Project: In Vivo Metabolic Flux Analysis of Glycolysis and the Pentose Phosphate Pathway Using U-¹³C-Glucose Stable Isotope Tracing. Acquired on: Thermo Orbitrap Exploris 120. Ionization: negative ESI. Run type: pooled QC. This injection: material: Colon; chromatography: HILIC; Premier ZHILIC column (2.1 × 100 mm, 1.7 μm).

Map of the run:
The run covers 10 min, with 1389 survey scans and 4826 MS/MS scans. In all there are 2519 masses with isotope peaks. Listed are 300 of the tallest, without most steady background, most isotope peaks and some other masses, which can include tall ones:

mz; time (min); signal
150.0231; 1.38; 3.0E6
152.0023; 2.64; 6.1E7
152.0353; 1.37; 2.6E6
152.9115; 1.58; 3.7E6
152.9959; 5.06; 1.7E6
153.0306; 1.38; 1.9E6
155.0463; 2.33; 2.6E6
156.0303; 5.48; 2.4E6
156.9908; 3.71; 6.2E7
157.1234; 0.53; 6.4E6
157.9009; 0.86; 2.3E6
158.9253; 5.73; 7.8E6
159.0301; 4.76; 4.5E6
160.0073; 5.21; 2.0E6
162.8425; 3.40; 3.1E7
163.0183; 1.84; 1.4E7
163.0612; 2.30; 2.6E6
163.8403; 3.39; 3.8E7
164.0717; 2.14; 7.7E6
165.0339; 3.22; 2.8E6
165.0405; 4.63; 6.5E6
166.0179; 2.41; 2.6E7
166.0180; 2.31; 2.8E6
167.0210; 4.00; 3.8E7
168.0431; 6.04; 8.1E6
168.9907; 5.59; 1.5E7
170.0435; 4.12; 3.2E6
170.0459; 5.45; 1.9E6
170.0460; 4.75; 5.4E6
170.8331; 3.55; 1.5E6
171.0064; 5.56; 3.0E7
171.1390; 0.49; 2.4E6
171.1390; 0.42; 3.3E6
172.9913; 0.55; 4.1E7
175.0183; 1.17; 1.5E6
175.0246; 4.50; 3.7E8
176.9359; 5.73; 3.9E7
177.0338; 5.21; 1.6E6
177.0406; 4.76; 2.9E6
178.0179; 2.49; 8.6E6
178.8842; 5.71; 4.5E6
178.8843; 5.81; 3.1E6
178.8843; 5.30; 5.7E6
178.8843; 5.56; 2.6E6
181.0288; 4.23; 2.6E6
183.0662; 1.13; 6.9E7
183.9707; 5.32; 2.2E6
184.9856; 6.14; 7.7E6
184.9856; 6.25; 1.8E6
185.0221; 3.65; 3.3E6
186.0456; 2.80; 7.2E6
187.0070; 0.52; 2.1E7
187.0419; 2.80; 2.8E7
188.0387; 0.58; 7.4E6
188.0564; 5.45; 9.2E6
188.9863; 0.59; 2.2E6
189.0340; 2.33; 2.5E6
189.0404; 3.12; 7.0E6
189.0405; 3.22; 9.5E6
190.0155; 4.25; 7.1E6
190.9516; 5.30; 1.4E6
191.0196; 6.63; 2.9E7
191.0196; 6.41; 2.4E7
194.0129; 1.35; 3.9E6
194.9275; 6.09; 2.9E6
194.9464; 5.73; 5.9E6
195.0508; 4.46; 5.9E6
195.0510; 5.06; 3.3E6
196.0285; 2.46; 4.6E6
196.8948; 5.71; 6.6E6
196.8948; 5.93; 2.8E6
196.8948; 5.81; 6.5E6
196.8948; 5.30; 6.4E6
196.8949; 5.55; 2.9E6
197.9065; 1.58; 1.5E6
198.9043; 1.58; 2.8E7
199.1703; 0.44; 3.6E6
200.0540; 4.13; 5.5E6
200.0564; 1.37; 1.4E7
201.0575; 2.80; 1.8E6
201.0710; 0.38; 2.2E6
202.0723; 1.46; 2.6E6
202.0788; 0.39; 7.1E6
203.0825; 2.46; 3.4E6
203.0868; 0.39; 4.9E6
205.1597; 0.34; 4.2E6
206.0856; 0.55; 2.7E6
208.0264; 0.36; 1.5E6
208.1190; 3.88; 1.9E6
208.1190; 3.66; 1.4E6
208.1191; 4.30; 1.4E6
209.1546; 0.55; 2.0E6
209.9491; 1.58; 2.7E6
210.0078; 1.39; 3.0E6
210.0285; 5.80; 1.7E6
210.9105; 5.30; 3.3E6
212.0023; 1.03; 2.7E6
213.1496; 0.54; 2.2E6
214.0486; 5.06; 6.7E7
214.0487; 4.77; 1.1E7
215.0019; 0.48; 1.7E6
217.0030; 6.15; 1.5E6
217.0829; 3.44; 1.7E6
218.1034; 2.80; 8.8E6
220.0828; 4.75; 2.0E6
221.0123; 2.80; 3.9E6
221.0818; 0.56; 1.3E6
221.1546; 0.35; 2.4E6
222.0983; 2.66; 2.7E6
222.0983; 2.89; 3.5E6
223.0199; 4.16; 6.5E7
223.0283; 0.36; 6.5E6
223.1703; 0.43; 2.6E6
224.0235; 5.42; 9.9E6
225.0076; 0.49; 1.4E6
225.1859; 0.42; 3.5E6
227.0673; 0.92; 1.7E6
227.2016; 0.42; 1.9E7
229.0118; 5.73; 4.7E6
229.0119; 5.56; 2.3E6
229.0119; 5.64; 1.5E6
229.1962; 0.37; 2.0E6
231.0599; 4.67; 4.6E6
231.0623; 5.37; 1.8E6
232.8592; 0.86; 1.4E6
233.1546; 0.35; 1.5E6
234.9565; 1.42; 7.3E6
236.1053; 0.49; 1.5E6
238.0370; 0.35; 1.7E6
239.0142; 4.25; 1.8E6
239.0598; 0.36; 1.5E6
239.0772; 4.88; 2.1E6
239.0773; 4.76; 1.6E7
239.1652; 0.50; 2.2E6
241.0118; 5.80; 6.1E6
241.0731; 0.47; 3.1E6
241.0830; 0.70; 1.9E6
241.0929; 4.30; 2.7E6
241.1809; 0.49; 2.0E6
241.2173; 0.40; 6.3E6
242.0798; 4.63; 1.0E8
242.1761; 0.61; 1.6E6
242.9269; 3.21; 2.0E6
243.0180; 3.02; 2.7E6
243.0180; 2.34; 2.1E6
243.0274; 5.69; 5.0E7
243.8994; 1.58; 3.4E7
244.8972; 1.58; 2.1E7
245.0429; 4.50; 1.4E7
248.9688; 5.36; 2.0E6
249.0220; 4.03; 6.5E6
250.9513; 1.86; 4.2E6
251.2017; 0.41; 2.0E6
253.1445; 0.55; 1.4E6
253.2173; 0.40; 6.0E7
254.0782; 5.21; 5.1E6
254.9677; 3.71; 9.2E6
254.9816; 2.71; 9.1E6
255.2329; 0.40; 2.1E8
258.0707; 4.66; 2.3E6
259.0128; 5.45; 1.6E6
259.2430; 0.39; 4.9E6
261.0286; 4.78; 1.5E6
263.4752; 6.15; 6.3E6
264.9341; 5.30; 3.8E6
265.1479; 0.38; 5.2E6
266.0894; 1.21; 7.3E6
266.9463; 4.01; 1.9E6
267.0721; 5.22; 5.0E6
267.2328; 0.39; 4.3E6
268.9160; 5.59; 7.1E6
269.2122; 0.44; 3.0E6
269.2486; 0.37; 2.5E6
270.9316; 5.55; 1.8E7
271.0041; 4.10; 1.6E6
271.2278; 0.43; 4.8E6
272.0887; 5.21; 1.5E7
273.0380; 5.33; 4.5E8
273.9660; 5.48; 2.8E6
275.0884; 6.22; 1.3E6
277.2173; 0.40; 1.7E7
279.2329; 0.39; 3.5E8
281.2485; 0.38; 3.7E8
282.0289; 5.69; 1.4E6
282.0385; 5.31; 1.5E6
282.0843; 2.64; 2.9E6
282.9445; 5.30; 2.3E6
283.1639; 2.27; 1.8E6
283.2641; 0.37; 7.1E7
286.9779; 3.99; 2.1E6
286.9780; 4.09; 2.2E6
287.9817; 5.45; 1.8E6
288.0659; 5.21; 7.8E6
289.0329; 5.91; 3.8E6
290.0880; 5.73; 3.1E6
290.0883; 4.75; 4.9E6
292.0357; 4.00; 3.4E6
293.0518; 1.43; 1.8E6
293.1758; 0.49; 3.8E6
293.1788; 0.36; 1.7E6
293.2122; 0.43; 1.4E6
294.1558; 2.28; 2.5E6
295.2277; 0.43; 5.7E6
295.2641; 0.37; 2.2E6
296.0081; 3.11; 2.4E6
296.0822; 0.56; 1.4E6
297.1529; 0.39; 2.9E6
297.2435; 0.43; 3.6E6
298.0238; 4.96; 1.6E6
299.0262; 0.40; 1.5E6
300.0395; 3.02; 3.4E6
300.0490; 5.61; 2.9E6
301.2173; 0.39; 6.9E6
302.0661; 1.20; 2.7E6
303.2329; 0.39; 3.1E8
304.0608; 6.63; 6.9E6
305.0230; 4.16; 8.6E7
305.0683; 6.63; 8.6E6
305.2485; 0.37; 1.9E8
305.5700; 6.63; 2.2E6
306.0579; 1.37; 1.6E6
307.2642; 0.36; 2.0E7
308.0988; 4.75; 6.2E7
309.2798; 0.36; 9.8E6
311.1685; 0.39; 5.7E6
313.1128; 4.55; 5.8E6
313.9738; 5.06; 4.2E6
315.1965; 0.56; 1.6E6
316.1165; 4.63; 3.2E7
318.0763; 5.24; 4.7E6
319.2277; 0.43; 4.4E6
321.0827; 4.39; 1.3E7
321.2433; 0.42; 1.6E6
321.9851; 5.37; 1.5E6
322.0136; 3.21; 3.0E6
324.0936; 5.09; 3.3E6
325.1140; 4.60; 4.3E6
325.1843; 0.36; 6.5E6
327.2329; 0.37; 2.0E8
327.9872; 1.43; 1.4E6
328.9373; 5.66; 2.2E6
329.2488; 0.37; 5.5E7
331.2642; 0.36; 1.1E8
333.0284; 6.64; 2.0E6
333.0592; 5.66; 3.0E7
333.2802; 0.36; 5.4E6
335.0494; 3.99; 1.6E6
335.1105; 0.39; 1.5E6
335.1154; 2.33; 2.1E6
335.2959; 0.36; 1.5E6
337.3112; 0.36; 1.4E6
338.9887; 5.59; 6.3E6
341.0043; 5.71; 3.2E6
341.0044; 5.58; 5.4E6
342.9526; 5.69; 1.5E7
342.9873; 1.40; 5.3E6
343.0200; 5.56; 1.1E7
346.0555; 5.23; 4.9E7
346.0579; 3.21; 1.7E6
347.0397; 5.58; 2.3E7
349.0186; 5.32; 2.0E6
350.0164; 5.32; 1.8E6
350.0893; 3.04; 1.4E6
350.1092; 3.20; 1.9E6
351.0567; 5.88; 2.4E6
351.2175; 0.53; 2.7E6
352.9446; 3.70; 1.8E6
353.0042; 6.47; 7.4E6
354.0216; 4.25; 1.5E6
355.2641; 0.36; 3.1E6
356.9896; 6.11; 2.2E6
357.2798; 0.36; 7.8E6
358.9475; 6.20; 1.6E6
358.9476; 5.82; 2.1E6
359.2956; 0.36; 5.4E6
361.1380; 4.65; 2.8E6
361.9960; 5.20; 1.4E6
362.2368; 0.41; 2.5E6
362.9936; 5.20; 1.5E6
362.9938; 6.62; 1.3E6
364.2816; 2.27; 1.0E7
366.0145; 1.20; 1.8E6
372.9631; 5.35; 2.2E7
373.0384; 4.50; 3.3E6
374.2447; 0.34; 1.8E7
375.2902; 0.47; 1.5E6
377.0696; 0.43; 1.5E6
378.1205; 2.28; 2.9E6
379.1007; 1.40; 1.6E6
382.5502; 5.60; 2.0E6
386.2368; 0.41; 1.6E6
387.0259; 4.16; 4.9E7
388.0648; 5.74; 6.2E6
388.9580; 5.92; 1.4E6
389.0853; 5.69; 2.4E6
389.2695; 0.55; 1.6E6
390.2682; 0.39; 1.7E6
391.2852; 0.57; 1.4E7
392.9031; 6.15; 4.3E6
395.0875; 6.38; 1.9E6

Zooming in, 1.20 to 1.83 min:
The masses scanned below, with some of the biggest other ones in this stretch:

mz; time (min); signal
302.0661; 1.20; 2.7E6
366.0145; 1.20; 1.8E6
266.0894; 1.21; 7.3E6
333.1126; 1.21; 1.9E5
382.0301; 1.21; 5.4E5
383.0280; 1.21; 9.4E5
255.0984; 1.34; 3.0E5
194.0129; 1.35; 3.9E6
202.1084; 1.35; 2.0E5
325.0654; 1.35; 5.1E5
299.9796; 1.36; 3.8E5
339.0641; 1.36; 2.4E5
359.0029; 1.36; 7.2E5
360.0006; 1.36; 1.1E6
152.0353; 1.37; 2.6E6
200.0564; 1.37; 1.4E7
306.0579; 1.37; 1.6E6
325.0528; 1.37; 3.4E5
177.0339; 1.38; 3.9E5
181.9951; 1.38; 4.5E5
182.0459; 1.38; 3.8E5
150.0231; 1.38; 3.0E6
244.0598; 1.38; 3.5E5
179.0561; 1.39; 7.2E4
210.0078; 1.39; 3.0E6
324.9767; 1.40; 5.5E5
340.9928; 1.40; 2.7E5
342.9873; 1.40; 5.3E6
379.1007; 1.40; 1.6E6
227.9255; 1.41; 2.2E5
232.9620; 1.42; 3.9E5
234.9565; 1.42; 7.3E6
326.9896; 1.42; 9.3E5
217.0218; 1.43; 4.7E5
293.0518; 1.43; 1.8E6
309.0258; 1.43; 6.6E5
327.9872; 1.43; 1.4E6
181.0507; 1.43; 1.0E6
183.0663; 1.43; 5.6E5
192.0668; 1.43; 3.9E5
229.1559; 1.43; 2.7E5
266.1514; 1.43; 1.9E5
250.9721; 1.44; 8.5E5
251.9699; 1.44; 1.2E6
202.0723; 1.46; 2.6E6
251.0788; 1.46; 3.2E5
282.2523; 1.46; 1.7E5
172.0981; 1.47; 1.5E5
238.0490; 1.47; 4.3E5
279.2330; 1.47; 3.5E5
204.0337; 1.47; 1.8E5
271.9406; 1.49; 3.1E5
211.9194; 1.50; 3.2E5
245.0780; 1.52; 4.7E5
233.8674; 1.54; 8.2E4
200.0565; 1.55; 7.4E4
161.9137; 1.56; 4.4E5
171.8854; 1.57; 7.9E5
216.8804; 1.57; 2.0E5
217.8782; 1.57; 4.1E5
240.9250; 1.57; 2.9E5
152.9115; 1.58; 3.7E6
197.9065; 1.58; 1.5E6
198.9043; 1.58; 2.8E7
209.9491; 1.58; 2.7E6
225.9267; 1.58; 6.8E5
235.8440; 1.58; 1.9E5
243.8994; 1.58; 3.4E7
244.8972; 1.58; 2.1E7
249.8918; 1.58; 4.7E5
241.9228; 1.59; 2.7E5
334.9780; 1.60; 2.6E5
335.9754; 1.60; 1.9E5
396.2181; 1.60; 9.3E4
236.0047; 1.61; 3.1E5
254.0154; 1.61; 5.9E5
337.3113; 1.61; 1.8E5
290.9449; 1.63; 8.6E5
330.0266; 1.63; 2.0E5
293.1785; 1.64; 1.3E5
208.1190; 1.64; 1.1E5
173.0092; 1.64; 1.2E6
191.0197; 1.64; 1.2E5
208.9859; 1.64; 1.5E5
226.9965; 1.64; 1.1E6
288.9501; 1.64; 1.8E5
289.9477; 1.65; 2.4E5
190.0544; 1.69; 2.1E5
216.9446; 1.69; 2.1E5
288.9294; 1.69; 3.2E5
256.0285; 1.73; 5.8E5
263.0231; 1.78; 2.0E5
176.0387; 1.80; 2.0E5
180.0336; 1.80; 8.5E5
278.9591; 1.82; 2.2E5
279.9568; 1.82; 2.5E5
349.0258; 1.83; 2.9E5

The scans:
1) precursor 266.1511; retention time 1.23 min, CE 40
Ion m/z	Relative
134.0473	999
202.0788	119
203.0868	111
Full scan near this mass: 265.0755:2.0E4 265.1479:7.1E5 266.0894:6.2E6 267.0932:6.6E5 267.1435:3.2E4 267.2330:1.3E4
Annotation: The ion is C12H25O4S-. What was isolated is the M+1 isotope of that ion. The spectrum may be mixed.

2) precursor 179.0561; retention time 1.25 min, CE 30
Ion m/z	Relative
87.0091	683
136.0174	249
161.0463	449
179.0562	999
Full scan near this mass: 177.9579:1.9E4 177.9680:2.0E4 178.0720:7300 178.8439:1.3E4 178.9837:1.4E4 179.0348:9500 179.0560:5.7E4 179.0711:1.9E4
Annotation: C6H11O6-; most likely C6H12O6 as [M-H]-. No structure assigned. The spectrum may be mixed.
Assigned peaks: 179.0562 precursor | 161.0463 C6H9O5- loss of H2O | 87.0091 C3H3O3- loss of C3H8O3
Chance of each structure for C6H12O6 [M-H]-: myo-Inositol, OC1C(O)C(O)C(O)C(O)C1O, p=36% | not listed, p=64%

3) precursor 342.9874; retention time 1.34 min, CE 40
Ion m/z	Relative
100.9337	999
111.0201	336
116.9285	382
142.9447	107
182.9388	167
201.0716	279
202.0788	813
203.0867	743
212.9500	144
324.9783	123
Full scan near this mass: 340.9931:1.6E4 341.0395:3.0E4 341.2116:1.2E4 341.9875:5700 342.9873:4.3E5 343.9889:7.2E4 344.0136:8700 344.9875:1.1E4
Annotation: Likely inorganic or metal-containing ion.

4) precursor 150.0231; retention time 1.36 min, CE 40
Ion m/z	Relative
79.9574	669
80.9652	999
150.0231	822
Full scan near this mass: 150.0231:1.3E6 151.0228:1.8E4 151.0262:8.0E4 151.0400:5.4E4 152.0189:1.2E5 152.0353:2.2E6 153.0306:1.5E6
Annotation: C4H8NO3S-; most likely C4H9NO3S as [M-H]-. No structure assigned.
Assigned peaks: 150.0231 precursor | 80.9652 HO3S- loss of C4H7N
Chance of each structure for C4H9NO3S [M-H]-: 2-(ethylideneamino)ethanesulfonic acid, CC=NCCS(=O)(=O)O, p=23% | 1-(ethenylamino)ethanesulfonic acid, C=CNC(C)S(=O)(=O)O, p=21% | pyrrolidine-2-sulfonic acid, O=S(=O)(O)C1CCCN1, p=7% | not listed, p=49%

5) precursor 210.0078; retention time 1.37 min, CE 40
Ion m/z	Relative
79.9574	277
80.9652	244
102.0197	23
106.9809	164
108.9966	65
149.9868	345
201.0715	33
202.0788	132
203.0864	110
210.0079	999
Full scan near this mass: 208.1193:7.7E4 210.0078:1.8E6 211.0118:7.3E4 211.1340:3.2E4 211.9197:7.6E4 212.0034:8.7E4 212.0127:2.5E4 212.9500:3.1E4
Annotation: The ion is C5H8NO6S-. Likely class: Carboxylic acids and derivatives.
Assigned peaks: 210.0079 precursor | 149.9868 C3H4NO4S- loss of C2H4O2 | 108.9966 C2H5O3S- | 106.9809 C2H3O3S- | 102.0197 C3H4NO3- | 80.9652 HO3S-

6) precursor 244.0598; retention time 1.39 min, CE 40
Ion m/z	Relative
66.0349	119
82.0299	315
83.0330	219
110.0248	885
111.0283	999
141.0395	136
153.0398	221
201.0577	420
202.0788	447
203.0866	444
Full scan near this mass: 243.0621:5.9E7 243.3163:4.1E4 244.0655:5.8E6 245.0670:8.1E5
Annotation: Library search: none. No formula scored well. Fragments with one fitting formula: 110.0248 C5H4NO2-, 82.0299 C4H4NO-, 66.0349 C4H4N-. The spectrum may be mixed.

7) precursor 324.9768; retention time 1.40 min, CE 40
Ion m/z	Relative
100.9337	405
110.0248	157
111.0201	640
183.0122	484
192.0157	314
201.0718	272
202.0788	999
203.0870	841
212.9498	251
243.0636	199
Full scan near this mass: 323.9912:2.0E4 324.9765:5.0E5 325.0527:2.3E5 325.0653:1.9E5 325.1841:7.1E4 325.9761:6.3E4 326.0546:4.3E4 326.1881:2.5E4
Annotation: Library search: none. No formula scored well. Fragments with one fitting formula: 111.0201 C4H3N2O2-, 110.0248 C5H4NO2-. The spectrum may be mixed.

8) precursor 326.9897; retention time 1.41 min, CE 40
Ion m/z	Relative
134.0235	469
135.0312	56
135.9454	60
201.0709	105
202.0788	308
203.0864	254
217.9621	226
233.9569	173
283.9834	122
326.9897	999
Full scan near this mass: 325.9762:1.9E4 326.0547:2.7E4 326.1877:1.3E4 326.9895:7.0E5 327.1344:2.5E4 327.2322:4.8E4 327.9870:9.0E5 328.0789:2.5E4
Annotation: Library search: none. No formula scored well. Mass differences fit HNCO to 283.9834. Fragments with one fitting formula: 135.0312 C5H3N4O-.

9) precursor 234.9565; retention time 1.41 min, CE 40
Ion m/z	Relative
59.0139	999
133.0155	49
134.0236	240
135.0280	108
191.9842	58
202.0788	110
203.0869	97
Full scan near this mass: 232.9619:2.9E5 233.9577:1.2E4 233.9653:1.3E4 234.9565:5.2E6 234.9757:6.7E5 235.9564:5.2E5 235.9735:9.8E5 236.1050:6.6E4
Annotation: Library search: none. Tentative formulas, best first: C8H5Cl2O4- 0.20.

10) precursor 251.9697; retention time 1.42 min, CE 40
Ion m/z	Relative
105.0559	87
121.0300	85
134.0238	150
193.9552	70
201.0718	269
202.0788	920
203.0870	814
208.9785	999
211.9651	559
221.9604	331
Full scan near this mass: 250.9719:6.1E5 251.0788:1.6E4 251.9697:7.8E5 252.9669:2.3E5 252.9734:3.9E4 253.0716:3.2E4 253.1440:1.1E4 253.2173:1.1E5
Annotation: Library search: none. No formula scored well. Mass differences fit CH2O to 221.9604.

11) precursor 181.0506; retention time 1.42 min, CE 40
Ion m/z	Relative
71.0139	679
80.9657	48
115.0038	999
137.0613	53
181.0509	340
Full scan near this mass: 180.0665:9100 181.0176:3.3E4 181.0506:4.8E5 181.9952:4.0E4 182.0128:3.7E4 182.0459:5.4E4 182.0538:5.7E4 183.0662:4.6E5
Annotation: C9H9O4-; most likely C9H10O4 as [M-H]-. No structure assigned.
Assigned peaks: 181.0509 precursor | 137.0613 C8H9O2- loss of CO2 | 115.0038 C4H3O4- loss of C5H6 | 71.0139 C3H3O2-
Chance of each structure for C9H10O4 [M-H]-: O=C(O)C1C2C=CC(C2)C1C(=O)O, p=22% | not listed, p=78%

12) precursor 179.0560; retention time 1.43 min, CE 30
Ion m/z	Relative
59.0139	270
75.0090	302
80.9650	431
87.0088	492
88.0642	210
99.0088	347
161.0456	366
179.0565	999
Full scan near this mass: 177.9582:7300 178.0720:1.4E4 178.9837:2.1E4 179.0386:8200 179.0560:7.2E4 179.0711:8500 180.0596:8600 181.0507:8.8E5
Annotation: C6H11O6-; most likely C6H12O6 as [M-H]-. No structure assigned.
Assigned peaks: 179.0565 precursor | 161.0456 C6H9O5- loss of H2O | 99.0088 C4H3O3- | 87.0088 C3H3O3- loss of C3H8O3 | 75.0090 C2H3O3- | 59.0139 C2H3O2-
Chance of each structure for C6H12O6 [M-H]-: 2,3,4,5-tetrahydroxyhexanoic acid, CC(O)C(O)C(O)C(O)C(=O)O, p=25% | myo-Inositol, OC1C(O)C(O)C(O)C(O)C1O, p=20% | not listed, p=55%

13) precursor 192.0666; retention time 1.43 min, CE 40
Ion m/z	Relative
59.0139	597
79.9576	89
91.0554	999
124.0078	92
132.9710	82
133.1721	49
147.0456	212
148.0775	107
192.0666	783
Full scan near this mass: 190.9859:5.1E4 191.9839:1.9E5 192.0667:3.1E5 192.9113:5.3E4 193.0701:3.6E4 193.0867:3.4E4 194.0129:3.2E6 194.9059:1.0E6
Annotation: Likely N-Formyl-phenylalanine, O=CNC(Cc1ccccc1)C(=O)O (C10H11NO3, [M-H]-).
Assigned peaks: 192.0666 precursor | 148.0775 C9H10NO- loss of CO2 | 147.0456 C9H7O2- loss of CH3NO | 91.0554 C7H7- (piece *Cc1ccccc1) | 59.0139 C2H3O2- acetate or sugar cross-ring ion
Chance of each structure for C10H11NO3 [M-H]-: N-Formyl-phenylalanine, O=CNC(Cc1ccccc1)C(=O)O, p=73% | (1-formamido-2-phenylethyl) formate, O=CNC(Cc1ccccc1)OC=O, p=6% | not listed, p=21%

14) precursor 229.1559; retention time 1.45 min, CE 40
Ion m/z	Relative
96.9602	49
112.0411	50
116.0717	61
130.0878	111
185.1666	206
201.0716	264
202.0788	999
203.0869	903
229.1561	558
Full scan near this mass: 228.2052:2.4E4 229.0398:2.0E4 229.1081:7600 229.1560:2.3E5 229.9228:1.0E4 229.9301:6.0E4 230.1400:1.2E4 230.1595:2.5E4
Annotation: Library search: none. No formula scored well. Mass differences fit CO2 to 185.1666. Fragments with one fitting formula: 130.0878 C6H12NO2-, 116.0717 C5H10NO2-.

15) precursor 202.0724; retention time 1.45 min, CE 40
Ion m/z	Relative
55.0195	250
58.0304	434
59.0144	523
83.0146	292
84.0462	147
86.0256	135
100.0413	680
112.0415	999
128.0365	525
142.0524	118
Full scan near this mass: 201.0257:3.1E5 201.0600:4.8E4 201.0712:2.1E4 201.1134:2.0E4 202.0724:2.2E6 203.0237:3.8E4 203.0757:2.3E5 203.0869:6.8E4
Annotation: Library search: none. No formula scored well. Mass differences fit C2H4O2 to 142.0524. Fragments with one fitting formula: 59.0144 C2H3O2-, 58.0304 C2H4NO-, 55.0195 C3H3O-.

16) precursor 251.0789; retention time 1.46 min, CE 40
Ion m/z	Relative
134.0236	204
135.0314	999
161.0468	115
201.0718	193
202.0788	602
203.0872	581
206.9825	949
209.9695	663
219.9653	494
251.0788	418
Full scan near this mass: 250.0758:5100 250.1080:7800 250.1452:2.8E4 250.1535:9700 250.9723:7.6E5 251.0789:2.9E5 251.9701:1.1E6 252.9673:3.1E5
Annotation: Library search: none. No formula scored well. Fragments with one fitting formula: 135.0314 C5H3N4O-. The spectrum may be mixed.

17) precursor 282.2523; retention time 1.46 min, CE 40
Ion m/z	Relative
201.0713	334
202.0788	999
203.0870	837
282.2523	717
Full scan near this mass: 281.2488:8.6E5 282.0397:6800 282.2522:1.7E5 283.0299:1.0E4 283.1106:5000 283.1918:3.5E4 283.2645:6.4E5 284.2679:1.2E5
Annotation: The ion is C18H33O2-. What was isolated is the M+1 isotope of that ion.

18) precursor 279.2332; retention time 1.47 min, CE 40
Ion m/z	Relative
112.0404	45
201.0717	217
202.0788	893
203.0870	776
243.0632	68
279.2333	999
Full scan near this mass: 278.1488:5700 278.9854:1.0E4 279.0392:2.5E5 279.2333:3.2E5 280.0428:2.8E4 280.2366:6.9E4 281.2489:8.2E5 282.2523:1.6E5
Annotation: Best ion formula, uncertain: C18H31O2-. Much of the strong signal is not assigned to this ion.

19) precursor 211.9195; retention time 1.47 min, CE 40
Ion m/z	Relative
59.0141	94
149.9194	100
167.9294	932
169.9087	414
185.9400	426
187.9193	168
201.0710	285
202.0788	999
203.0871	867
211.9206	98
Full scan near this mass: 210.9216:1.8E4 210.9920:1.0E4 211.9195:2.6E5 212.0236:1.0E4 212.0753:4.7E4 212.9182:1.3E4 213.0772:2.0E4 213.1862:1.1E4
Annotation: Likely inorganic or metal-containing ion.

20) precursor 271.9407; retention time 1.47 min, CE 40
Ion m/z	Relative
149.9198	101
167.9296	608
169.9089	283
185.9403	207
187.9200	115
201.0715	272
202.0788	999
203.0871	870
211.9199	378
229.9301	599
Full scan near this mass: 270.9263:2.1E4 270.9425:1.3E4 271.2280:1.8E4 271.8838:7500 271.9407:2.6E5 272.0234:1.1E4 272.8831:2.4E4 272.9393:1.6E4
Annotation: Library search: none. No formula scored well. Mass differences fit C2H2O to 229.9301, C2H4O2 to 211.9199, C3H2O3 to 185.9403.

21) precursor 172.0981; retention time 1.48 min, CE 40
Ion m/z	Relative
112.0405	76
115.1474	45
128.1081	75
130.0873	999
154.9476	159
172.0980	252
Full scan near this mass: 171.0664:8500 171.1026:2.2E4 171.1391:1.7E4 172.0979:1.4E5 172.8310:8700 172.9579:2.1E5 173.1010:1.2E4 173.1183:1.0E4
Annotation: C8H14NO3-; most likely C8H15NO3 as [M-H]-. No structure assigned. Likely class: Carboxylic acids and derivatives.
Assigned peaks: 172.0980 precursor | 130.0873 C6H12NO2- loss of C2H2O | 128.1081 C7H14NO- loss of CO2 | 112.0405 C5H6NO2- loss of C3H8O
Chance of each structure for C8H15NO3 [M-H]-: N-acetyl-l-leucine, CC(=O)NC(CC(C)C)C(=O)O, p=36% | N-Acetyl-allo-isoleucine, CCC(C)C(NC(C)=O)C(=O)O, p=5% | 6-Acetamidohexanoic acid, CC(=O)NCCCCCC(=O)O, p=5% | not listed, p=54%

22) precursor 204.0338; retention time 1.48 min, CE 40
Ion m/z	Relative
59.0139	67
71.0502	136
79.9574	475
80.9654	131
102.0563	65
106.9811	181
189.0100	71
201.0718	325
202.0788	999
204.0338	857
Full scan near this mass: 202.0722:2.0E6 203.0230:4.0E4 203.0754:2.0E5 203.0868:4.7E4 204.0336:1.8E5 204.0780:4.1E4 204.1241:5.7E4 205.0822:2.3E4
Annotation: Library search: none. No formula scored well. Fragments with one fitting formula: 102.0563 C4H8NO2-, 71.0502 C4H7O-, 59.0139 C2H3O2-.

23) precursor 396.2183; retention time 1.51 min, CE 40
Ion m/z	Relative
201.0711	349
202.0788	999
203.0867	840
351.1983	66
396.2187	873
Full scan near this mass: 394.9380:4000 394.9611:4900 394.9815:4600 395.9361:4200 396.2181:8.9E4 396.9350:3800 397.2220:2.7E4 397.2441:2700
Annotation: Level 4: C24H31NO4 | [M-H]-.

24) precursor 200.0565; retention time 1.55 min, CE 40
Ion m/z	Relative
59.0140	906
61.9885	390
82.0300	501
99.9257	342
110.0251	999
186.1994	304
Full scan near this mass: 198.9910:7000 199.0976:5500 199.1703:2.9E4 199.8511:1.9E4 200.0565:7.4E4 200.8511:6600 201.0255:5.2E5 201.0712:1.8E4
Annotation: The ion is C8H10NO5-.
Assigned peaks: 110.0251 C5H4NO2- loss of C3H6O3 | 82.0300 C4H4NO- | 59.0140 C2H3O2-

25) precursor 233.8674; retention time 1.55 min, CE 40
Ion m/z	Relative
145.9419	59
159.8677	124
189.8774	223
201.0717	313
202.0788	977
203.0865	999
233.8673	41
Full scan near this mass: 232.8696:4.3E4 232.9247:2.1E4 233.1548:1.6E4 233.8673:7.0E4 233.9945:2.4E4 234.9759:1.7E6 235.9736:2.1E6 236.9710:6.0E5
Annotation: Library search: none. No formula scored well. Mass differences fit CO2 to 189.8774, C2H2O3 to 159.8677.

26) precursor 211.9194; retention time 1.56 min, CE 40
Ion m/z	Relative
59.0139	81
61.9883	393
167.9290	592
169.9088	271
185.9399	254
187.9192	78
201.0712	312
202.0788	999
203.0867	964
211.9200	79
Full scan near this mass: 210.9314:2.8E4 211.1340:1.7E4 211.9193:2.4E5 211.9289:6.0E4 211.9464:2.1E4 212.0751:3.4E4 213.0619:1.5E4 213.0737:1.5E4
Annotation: Likely inorganic or metal-containing ion.

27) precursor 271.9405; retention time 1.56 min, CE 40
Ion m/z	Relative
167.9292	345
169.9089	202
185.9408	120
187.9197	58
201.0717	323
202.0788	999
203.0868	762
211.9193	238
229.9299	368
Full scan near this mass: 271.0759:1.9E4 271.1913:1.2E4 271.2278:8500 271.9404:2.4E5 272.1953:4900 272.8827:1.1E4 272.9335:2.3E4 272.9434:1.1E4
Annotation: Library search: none. No formula scored well. Mass differences fit C2H2O to 229.9299, C2H4O2 to 211.9193, C3H2O3 to 185.9408.

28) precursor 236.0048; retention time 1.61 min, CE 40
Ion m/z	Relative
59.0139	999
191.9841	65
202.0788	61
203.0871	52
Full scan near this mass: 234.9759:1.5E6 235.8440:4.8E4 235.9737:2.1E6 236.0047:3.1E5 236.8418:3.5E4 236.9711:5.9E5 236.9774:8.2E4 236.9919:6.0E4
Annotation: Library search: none. Tentative formulas, best first: C6H6NO9- 0.84. Top candidate: [M-H]- of C6H7NO9. The spectrum may be mixed.

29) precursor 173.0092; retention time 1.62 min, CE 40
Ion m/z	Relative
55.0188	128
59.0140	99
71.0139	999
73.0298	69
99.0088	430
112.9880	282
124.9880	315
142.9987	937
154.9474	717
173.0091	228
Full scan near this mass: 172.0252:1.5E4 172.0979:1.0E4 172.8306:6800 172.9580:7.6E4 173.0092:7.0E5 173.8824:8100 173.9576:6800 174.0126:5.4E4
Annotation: Level 2: Dehydroascorbic acid | C6H6O6 | [M-H]- | O=C1OC(C(O)CO)C(=O)C1=O. (Lactones).
Assigned peaks: 173.0091 precursor | 142.9987 C5H3O5- loss of CH2O | 112.9880 C4HO4- (piece *C1OC(=O)C(=O)C1=O) | 99.0088 C4H3O3- loss of C2H2O3 | 73.0298 C3H5O2- loss of C3O4 | 71.0139 C3H3O2- | 59.0140 C2H3O2- acetate or sugar cross-ring ion | 55.0188 C3H3O-

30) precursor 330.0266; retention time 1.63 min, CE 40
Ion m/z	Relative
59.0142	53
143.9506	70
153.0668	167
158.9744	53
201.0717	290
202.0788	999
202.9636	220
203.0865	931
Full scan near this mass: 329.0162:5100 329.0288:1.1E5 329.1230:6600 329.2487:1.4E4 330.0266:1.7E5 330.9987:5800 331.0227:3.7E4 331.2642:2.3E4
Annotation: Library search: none. Tentative formulas, best first: C18H11Cl2FN- 0.32. Fragments with one fitting formula: 59.0142 C2H3O2-.

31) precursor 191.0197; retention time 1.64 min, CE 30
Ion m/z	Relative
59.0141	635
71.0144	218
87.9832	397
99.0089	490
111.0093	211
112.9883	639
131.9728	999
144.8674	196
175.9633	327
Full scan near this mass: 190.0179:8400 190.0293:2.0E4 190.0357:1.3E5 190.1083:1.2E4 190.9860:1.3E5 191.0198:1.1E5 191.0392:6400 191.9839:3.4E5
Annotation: The ion is C6H7O7-. The spectrum may be mixed.
Assigned peaks: 112.9883 C4HO4- loss of C2H6O3 | 111.0093 C5H3O3- loss of CH4O4 | 99.0089 C4H3O3- loss of C2H4O4 | 71.0144 C3H3O2- | 59.0141 C2H3O2-

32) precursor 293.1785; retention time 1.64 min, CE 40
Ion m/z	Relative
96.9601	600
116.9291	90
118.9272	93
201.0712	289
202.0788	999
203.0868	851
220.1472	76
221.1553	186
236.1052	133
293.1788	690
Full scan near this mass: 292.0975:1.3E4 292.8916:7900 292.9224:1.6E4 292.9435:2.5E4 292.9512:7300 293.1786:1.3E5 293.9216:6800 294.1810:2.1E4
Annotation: Probably not a sample metabolite as such: copper adduct ion, CuC14H32NO-.

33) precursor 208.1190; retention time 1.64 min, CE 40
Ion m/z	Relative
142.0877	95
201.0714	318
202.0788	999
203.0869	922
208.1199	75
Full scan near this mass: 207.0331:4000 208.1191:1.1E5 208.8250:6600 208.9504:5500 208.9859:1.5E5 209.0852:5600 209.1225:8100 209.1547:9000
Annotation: Best ion formula, uncertain: C8H18NO5-. Much of the strong signal is not assigned to this ion.

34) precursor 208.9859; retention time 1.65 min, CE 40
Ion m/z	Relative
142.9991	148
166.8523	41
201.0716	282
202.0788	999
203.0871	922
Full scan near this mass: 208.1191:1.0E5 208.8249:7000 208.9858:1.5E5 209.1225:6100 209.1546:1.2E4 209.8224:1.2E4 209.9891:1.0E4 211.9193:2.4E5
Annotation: The ion is C6H6ClO6-. This ion alone may not settle the call. Much of the strong signal is not assigned to this ion.

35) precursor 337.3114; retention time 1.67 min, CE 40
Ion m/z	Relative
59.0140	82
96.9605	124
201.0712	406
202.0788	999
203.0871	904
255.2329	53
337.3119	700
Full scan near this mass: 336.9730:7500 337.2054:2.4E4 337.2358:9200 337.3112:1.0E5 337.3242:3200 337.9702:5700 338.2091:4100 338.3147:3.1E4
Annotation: The ion is C22H41O2-. Much of the strong signal is not assigned to this ion.

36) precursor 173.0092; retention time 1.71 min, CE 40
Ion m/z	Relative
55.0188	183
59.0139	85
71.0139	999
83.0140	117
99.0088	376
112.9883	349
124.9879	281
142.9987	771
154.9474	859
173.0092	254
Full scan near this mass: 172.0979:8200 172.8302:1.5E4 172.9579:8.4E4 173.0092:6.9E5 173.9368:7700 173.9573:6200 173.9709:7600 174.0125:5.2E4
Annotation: Dehydroascorbic acid, C6H6O6, [M-H]-, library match (level 2). SMILES O=C1OC(C(O)CO)C(=O)C1=O. Class: Organoheterocyclic compounds > Lactones.
Assigned peaks: 173.0092 precursor | 142.9987 C5H3O5- loss of CH2O | 112.9883 C4HO4- (piece *C1OC(=O)C(=O)C1=O) | 99.0088 C4H3O3- loss of C2H2O3 | 83.0140 C4H3O2- loss of C2H2O4 | 71.0139 C3H3O2- | 59.0139 C2H3O2- acetate or sugar cross-ring ion | 55.0188 C3H3O-

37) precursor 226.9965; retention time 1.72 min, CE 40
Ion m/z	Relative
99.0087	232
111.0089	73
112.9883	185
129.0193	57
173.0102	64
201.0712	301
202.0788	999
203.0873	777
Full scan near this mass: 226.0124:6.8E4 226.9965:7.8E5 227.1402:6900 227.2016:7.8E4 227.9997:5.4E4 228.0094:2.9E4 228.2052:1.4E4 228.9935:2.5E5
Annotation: Best ion formula, uncertain: C6H8ClO7-. This ion alone may not settle the call. Much of the strong signal is not assigned to this ion.

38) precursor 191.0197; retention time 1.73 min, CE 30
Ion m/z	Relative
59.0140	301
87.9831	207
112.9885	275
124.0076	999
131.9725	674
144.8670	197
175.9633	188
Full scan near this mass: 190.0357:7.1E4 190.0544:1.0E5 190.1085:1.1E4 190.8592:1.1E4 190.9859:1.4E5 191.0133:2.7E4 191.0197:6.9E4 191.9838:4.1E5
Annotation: The ion is C6H7O7-. Much of the strong signal is not assigned to this ion. The spectrum may be mixed.

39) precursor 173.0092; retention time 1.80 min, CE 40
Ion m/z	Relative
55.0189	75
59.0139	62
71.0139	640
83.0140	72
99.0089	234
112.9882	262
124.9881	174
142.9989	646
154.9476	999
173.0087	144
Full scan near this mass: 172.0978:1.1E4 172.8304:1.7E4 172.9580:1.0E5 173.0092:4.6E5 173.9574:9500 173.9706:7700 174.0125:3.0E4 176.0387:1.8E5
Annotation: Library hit: Dehydroascorbic acid; C6H6O6; [M-H]-; O=C1OC(C(O)CO)C(=O)C1=O.
Assigned peaks: 173.0087 precursor | 142.9989 C5H3O5- loss of CH2O | 112.9882 C4HO4- (piece *C1OC(=O)C(=O)C1=O) | 99.0089 C4H3O3- loss of C2H2O3 | 83.0140 C4H3O2- loss of C2H2O4 | 71.0139 C3H3O2- | 59.0139 C2H3O2- acetate or sugar cross-ring ion | 55.0189 C3H3O-

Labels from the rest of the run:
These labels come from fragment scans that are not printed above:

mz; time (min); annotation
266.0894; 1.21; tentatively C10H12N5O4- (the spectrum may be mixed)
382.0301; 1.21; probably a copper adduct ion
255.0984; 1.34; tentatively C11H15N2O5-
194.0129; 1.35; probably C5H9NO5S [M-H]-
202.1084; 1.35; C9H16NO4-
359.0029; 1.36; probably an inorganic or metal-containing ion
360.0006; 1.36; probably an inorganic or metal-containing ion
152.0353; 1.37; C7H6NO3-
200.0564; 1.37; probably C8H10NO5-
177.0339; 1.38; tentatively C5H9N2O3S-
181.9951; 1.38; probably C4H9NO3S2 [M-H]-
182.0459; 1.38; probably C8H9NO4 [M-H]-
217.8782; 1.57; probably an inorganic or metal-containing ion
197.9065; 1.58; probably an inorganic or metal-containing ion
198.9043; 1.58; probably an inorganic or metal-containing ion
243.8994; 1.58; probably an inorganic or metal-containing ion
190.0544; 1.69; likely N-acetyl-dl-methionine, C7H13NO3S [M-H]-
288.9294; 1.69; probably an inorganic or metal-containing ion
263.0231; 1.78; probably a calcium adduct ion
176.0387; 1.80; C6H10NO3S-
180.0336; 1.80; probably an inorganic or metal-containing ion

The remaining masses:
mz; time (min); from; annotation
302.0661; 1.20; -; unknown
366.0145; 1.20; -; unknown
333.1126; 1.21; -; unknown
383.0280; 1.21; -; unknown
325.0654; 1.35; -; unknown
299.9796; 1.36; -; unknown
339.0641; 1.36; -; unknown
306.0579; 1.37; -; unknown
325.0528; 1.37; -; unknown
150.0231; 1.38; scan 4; probably C4H9NO3S [M-H]-
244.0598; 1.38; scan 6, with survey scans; probably an isotope peak of 243.0621
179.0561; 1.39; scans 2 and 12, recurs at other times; probably C6H12O6 [M-H]- (the spectrum may be mixed) (perhaps background, or a peak's tail)
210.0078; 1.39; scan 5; C5H8NO6S-
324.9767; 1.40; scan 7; unknown
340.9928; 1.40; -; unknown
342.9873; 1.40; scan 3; probably an inorganic or metal-containing ion
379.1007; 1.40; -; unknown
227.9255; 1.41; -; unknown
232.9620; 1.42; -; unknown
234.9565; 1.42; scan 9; unknown
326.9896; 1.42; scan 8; unknown
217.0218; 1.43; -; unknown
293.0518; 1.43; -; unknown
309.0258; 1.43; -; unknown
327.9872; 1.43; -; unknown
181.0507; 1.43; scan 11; probably C9H10O4 [M-H]-
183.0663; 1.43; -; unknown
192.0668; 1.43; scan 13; likely N-Formyl-phenylalanine, C10H11NO3 [M-H]-
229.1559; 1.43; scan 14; unknown
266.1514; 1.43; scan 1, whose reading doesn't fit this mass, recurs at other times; unknown (perhaps background, or a peak's tail)
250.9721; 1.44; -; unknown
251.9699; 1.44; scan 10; unknown
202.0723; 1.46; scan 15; unknown
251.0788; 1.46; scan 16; unknown
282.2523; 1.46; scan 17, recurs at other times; perhaps an isotope peak of C18H33O2- (perhaps background, or a peak's tail)
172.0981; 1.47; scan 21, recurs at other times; probably C8H15NO3 [M-H]- (perhaps background, or a peak's tail)
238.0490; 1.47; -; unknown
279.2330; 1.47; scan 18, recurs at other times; tentatively C18H31O2- (the spectrum may be mixed) (perhaps background, or a peak's tail)
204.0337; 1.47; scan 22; unknown
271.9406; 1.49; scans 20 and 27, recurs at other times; unknown (perhaps background, or a peak's tail)
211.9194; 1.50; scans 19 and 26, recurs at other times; probably an inorganic or metal-containing ion (perhaps background, or a peak's tail)
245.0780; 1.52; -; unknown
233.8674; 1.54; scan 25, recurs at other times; unknown (perhaps background, or a peak's tail)
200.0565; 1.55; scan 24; C8H10NO5-
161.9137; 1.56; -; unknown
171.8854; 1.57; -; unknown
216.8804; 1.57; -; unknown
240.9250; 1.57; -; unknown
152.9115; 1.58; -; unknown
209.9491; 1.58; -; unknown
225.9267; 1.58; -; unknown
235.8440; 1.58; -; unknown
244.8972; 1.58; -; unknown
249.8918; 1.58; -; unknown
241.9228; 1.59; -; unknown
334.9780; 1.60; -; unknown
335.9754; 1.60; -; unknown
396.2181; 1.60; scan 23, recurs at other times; probably C24H31NO4 [M-H]- (perhaps background, or a peak's tail)
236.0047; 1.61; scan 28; unknown
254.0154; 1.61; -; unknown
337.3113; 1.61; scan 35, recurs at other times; probably C22H41O2- (the spectrum may be mixed) (perhaps background, or a peak's tail)
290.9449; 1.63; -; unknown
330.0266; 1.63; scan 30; unknown
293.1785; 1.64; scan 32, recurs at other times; probably a copper adduct ion (perhaps background, or a peak's tail)
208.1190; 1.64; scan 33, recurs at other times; tentatively C8H18NO5- (the spectrum may be mixed) (perhaps background, or a peak's tail)
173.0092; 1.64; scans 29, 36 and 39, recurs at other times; putatively Dehydroascorbic acid, C6H6O6 [M-H]- (perhaps background, or a peak's tail)
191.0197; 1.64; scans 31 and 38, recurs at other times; C6H7O7- (the spectrum may be mixed) (perhaps background, or a peak's tail)
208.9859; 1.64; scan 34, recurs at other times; probably C6H6ClO6- (the spectrum may be mixed) (perhaps background, or a peak's tail)
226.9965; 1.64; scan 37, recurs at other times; tentatively C6H8ClO7- (the spectrum may be mixed) (perhaps background, or a peak's tail)
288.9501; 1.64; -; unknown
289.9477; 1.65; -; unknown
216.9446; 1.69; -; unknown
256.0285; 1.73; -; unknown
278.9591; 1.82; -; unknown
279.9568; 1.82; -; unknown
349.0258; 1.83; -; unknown